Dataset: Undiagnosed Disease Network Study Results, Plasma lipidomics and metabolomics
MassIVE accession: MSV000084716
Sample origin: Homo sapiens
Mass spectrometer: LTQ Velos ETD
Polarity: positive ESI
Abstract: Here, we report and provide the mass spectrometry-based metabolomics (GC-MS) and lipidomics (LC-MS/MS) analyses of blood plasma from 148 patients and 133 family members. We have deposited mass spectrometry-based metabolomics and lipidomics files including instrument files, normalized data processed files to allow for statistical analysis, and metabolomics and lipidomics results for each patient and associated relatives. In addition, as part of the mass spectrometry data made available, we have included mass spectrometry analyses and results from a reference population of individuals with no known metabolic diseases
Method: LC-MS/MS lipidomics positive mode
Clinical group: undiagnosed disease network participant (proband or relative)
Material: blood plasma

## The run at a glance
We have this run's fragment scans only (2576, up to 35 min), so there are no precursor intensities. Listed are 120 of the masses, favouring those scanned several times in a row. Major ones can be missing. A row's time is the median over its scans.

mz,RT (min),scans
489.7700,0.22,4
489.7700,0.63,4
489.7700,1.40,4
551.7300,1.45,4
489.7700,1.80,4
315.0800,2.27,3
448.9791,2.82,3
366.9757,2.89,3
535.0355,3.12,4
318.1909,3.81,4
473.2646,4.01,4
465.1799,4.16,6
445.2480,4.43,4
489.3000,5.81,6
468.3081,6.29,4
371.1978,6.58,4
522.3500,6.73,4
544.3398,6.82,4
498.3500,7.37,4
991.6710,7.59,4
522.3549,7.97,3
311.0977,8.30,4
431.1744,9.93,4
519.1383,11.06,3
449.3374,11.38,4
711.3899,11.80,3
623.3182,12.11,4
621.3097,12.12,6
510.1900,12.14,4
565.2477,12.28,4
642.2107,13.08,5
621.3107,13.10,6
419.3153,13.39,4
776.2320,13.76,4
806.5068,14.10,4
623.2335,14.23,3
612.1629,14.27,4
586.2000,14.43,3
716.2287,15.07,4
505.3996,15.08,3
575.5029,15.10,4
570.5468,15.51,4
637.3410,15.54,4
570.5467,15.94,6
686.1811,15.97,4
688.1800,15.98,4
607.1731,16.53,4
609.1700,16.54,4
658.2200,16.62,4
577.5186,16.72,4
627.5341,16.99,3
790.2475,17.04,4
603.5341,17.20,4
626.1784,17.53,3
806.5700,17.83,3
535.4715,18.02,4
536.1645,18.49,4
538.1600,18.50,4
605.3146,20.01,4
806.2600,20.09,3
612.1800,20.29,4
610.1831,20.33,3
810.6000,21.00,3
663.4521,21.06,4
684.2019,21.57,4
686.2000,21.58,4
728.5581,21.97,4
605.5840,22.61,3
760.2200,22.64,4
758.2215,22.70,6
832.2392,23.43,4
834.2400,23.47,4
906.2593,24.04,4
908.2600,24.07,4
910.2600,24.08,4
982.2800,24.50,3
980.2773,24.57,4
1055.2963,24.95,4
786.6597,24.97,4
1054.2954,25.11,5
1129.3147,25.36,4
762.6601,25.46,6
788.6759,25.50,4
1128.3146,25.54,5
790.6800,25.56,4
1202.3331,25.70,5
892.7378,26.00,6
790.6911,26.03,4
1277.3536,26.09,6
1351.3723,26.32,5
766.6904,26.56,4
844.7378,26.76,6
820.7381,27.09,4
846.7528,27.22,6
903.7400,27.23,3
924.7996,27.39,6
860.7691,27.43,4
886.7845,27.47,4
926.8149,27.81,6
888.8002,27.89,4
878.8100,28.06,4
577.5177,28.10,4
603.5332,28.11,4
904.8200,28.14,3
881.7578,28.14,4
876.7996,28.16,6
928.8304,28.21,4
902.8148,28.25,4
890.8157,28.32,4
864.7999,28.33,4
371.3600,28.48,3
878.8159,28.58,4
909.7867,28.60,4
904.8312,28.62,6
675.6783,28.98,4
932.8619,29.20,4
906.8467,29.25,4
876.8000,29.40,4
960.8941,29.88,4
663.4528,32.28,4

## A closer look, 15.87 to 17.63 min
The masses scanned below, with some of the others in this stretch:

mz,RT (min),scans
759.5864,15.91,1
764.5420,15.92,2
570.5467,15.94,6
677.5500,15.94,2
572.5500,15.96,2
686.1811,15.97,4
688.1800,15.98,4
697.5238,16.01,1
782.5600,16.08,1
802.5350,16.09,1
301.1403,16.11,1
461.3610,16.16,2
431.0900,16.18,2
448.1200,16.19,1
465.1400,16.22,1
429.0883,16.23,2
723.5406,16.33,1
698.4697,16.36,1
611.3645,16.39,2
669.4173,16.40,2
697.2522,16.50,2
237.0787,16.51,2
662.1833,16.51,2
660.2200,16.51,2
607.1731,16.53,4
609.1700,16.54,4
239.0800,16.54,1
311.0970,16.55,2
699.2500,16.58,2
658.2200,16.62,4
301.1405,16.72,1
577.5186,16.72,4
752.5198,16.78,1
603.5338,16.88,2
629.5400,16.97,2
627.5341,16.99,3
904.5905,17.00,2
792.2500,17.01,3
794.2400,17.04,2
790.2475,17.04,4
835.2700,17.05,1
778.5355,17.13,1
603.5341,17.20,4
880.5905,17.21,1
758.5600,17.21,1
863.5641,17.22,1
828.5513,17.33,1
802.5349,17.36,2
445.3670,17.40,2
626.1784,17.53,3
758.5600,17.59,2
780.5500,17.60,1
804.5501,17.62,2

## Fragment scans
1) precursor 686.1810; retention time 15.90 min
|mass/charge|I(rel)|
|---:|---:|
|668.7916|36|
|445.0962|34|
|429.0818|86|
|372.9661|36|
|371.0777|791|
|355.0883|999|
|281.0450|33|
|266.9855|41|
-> Likely siloxane background ion. A better scan would help confirm this.

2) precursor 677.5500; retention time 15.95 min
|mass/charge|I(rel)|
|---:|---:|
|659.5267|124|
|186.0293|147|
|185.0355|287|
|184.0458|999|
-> Ion formula probably C37H76N2O6P+. What was isolated is the M+2 isotope of that ion.

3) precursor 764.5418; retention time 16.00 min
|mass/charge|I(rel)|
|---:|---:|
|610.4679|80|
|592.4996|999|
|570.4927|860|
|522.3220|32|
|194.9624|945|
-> Ion formula probably C40H79NO10P+.
Assigned peaks: 610.4679 = C35H64NO7+; 592.4996 = C37H69O3P+•

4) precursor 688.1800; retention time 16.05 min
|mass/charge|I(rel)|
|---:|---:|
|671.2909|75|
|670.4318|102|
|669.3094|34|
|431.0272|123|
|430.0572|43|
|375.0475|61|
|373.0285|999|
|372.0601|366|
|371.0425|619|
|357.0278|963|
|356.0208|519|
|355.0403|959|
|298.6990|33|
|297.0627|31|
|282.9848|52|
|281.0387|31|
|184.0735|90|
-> Likely siloxane background ion. A better scan would help confirm this.

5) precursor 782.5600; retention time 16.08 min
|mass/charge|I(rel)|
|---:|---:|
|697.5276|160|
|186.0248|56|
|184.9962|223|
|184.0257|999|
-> Ion formula probably C44H79NO8P+. What was isolated is the M+2 isotope of that ion.

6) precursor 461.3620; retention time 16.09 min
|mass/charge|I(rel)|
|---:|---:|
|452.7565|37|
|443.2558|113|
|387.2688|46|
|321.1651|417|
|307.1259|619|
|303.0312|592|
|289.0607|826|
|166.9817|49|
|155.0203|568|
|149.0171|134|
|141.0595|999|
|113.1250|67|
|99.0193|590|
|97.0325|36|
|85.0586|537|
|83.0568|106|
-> Ion formula probably C29H49O4+. A better scan would help confirm this. Much of the strong signal is not assigned to this ion.

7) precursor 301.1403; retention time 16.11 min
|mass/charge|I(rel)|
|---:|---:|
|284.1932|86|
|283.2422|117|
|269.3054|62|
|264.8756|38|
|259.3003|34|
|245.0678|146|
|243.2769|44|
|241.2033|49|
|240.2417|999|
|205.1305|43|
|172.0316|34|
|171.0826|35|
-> Ion formula C16H22NaO4+; adduct and structure open. Another ion of the same compound would help confirm this.

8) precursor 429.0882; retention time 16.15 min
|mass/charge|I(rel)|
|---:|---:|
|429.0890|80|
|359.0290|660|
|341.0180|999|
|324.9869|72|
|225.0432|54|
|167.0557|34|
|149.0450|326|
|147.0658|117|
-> Likely siloxane background ion.

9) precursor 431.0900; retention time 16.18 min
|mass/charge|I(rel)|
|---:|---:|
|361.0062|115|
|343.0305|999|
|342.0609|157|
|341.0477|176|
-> Likely inorganic or metal-containing ion. A better scan would help confirm this.

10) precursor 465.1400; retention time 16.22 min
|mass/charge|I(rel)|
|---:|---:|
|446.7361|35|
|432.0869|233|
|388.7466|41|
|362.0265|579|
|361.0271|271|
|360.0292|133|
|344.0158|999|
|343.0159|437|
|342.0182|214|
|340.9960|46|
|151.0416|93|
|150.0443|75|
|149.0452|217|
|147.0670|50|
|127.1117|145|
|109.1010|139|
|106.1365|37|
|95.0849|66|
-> By mass alone: 127.1117 C8H15O+, 109.1010 C8H13+.

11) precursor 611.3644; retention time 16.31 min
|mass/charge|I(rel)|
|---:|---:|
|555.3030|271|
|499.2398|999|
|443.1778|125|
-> Ion formula probably C40H52O3P+.
Possible structures for C40H51O3P [M+H]+ (probability): 0.10 CC(C)(C)c1ccc(OP(Oc2ccc(-c3ccccc3)cc2)Oc2ccc(C(C)(C)C)cc2C(C)(C)C)c(C(C)(C)C)c1 (in silico); 0.90 something else
Assigned peaks: 555.3030 = C36H44O3P+; 499.2398 = C32H36O3P+; 443.1778 = C28H28O3P+

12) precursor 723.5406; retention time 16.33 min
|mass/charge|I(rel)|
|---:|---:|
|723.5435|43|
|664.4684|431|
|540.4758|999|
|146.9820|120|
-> A weak lead: SM 34:2;O2, C39H77N2O6P, [M+Na]+.
Assigned peaks: 723.5435 = precursor; 664.4684 = C36H68NNaO6P+; 146.9820 = C2H5NaO4P+

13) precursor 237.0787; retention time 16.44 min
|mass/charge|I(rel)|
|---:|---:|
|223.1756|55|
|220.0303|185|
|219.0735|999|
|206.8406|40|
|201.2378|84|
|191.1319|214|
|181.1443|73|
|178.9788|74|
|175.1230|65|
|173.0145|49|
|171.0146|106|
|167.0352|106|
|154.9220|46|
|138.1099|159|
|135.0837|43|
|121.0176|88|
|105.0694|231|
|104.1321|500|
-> Ion formula probably C12H14ClN2O+. Much of the strong signal is not assigned to this ion.

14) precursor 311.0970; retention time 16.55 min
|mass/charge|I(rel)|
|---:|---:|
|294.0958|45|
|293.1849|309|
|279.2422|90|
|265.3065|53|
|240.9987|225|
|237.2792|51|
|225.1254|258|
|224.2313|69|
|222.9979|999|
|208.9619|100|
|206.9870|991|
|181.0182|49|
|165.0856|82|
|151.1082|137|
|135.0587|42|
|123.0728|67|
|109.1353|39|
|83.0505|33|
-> Likely siloxane background ion. A better scan would help confirm this.

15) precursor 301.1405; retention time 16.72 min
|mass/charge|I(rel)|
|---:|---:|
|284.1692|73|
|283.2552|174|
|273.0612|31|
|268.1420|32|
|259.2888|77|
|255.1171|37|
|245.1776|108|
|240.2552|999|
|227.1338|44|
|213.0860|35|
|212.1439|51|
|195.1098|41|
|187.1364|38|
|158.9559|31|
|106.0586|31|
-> Ion formula probably C16H22NaO4+. A better scan would help confirm this.

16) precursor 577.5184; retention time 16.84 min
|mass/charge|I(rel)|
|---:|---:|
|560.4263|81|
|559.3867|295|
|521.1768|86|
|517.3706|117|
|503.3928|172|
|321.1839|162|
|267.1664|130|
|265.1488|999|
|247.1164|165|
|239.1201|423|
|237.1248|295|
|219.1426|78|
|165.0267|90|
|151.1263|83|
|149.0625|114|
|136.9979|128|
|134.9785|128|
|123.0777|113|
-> Ion formula probably C37H69O4+. A better scan would help confirm this. Much of the strong signal is not assigned to this ion.

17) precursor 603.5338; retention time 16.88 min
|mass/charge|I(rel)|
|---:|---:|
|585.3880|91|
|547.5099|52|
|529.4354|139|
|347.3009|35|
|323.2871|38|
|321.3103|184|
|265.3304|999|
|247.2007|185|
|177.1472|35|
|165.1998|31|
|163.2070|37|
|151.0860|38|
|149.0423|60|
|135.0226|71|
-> Ion formula probably C39H71O4+. Much of the strong signal is not assigned to this ion.

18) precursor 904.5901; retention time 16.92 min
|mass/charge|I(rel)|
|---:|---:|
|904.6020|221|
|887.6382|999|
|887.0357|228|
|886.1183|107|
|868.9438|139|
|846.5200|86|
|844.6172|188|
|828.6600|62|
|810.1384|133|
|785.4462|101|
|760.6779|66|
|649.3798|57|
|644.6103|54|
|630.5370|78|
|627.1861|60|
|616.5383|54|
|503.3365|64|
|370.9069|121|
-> Ion formula probably C47H87NO13P+. Much of the strong signal is not assigned to this ion.

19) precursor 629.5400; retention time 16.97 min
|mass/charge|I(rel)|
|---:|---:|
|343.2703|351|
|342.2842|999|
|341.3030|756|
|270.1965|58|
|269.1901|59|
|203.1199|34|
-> Ion formula probably C41H71O4+. What was isolated is the M+2 isotope of that ion.

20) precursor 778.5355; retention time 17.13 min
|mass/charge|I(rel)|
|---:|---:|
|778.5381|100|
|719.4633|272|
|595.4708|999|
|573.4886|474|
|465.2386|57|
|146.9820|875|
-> Ion formula probably C42H78NNaO8P+. Likely class: Glycerophospholipids.
Assigned peaks: 778.5381 = precursor; 719.4633 = C39H69NaO8P+; 573.4886 = C37H65O4+; 465.2386 = C23H39NaO6P+; 146.9820 = C2H5NaO4P+

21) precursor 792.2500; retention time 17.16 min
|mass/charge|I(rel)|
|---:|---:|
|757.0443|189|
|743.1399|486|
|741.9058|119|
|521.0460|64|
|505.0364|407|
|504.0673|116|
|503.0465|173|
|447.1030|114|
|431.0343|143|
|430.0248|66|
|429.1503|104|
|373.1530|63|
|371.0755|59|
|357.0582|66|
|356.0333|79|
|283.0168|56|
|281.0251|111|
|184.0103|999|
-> Likely siloxane background ion. A better scan would help confirm this.

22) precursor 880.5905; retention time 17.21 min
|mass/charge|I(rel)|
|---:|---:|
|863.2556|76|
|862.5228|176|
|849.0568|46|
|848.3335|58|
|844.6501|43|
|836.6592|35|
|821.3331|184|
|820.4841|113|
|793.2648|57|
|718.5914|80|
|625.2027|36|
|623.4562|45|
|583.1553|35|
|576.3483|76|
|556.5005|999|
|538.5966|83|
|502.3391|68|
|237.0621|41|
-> Ion formula probably C45H87NO13P+.

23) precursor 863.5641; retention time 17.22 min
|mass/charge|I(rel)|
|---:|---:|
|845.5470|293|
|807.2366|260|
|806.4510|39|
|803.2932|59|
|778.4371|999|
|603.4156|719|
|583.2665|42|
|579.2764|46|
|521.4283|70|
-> Ion formula probably C45H84O13P+. A better scan would help confirm this. Much of the strong signal is not assigned to this ion.

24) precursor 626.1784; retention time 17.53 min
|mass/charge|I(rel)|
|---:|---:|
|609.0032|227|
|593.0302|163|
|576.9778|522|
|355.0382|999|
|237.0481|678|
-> Likely siloxane background ion. A better scan would help confirm this.

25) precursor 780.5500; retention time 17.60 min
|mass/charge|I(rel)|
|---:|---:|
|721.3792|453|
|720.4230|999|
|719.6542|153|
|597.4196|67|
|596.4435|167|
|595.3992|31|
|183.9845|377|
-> Ion formula probably C42H80NNaO8P+. Much of the strong signal is not assigned to this ion.

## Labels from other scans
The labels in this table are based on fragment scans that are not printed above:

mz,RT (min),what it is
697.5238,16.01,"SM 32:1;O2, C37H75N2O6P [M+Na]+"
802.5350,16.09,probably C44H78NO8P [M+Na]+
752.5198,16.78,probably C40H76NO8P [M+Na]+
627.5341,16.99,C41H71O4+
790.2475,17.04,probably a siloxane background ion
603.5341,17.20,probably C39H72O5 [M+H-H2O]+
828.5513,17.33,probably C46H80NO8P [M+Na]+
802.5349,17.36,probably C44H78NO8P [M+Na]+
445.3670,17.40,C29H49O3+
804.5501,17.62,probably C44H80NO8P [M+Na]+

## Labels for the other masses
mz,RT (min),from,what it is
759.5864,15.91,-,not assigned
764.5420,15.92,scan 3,tentatively C40H79NO10P+
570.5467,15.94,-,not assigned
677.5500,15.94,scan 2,perhaps an isotope peak of C37H76N2O6P+
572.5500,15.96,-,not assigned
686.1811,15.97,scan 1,probably a siloxane background ion
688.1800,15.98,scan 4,probably a siloxane background ion
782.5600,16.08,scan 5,perhaps an isotope peak of C44H79NO8P+
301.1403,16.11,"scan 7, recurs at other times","probably C16H22NaO4+ (perhaps background, or a peak's tail)"
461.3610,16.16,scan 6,tentatively C29H49O4+ (the spectrum may be mixed)
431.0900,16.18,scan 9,probably an inorganic or metal-containing ion
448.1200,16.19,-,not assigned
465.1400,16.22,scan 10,not assigned
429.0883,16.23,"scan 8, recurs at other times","probably a siloxane background ion (perhaps background, or a peak's tail)"
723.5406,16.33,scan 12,"tentatively SM 34:2;O2, C39H77N2O6P [M+Na]+"
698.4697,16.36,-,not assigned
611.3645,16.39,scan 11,tentatively C40H52O3P+
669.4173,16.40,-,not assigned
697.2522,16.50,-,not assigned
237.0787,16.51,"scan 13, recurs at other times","tentatively C12H14ClN2O+ (the spectrum may be mixed) (perhaps background, or a peak's tail)"
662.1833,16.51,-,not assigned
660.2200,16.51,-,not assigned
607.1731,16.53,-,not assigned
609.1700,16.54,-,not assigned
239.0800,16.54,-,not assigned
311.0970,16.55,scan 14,probably a siloxane background ion
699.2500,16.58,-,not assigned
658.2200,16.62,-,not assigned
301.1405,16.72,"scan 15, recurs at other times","tentatively C16H22NaO4+ (perhaps background, or a peak's tail)"
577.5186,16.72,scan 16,tentatively C37H69O4+ (the spectrum may be mixed)
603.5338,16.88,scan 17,tentatively C39H71O4+ (the spectrum may be mixed)
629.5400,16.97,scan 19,perhaps an isotope peak of C41H71O4+
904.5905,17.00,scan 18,tentatively C47H87NO13P+ (the spectrum may be mixed)
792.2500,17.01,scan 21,probably a siloxane background ion
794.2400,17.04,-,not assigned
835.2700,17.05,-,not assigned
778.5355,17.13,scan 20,tentatively C42H78NNaO8P+
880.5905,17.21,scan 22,tentatively C45H87NO13P+
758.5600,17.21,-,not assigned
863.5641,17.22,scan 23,tentatively C45H84O13P+ (the spectrum may be mixed)
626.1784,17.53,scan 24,probably a siloxane background ion
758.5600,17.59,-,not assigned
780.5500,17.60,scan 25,tentatively C42H80NNaO8P+ (the spectrum may be mixed)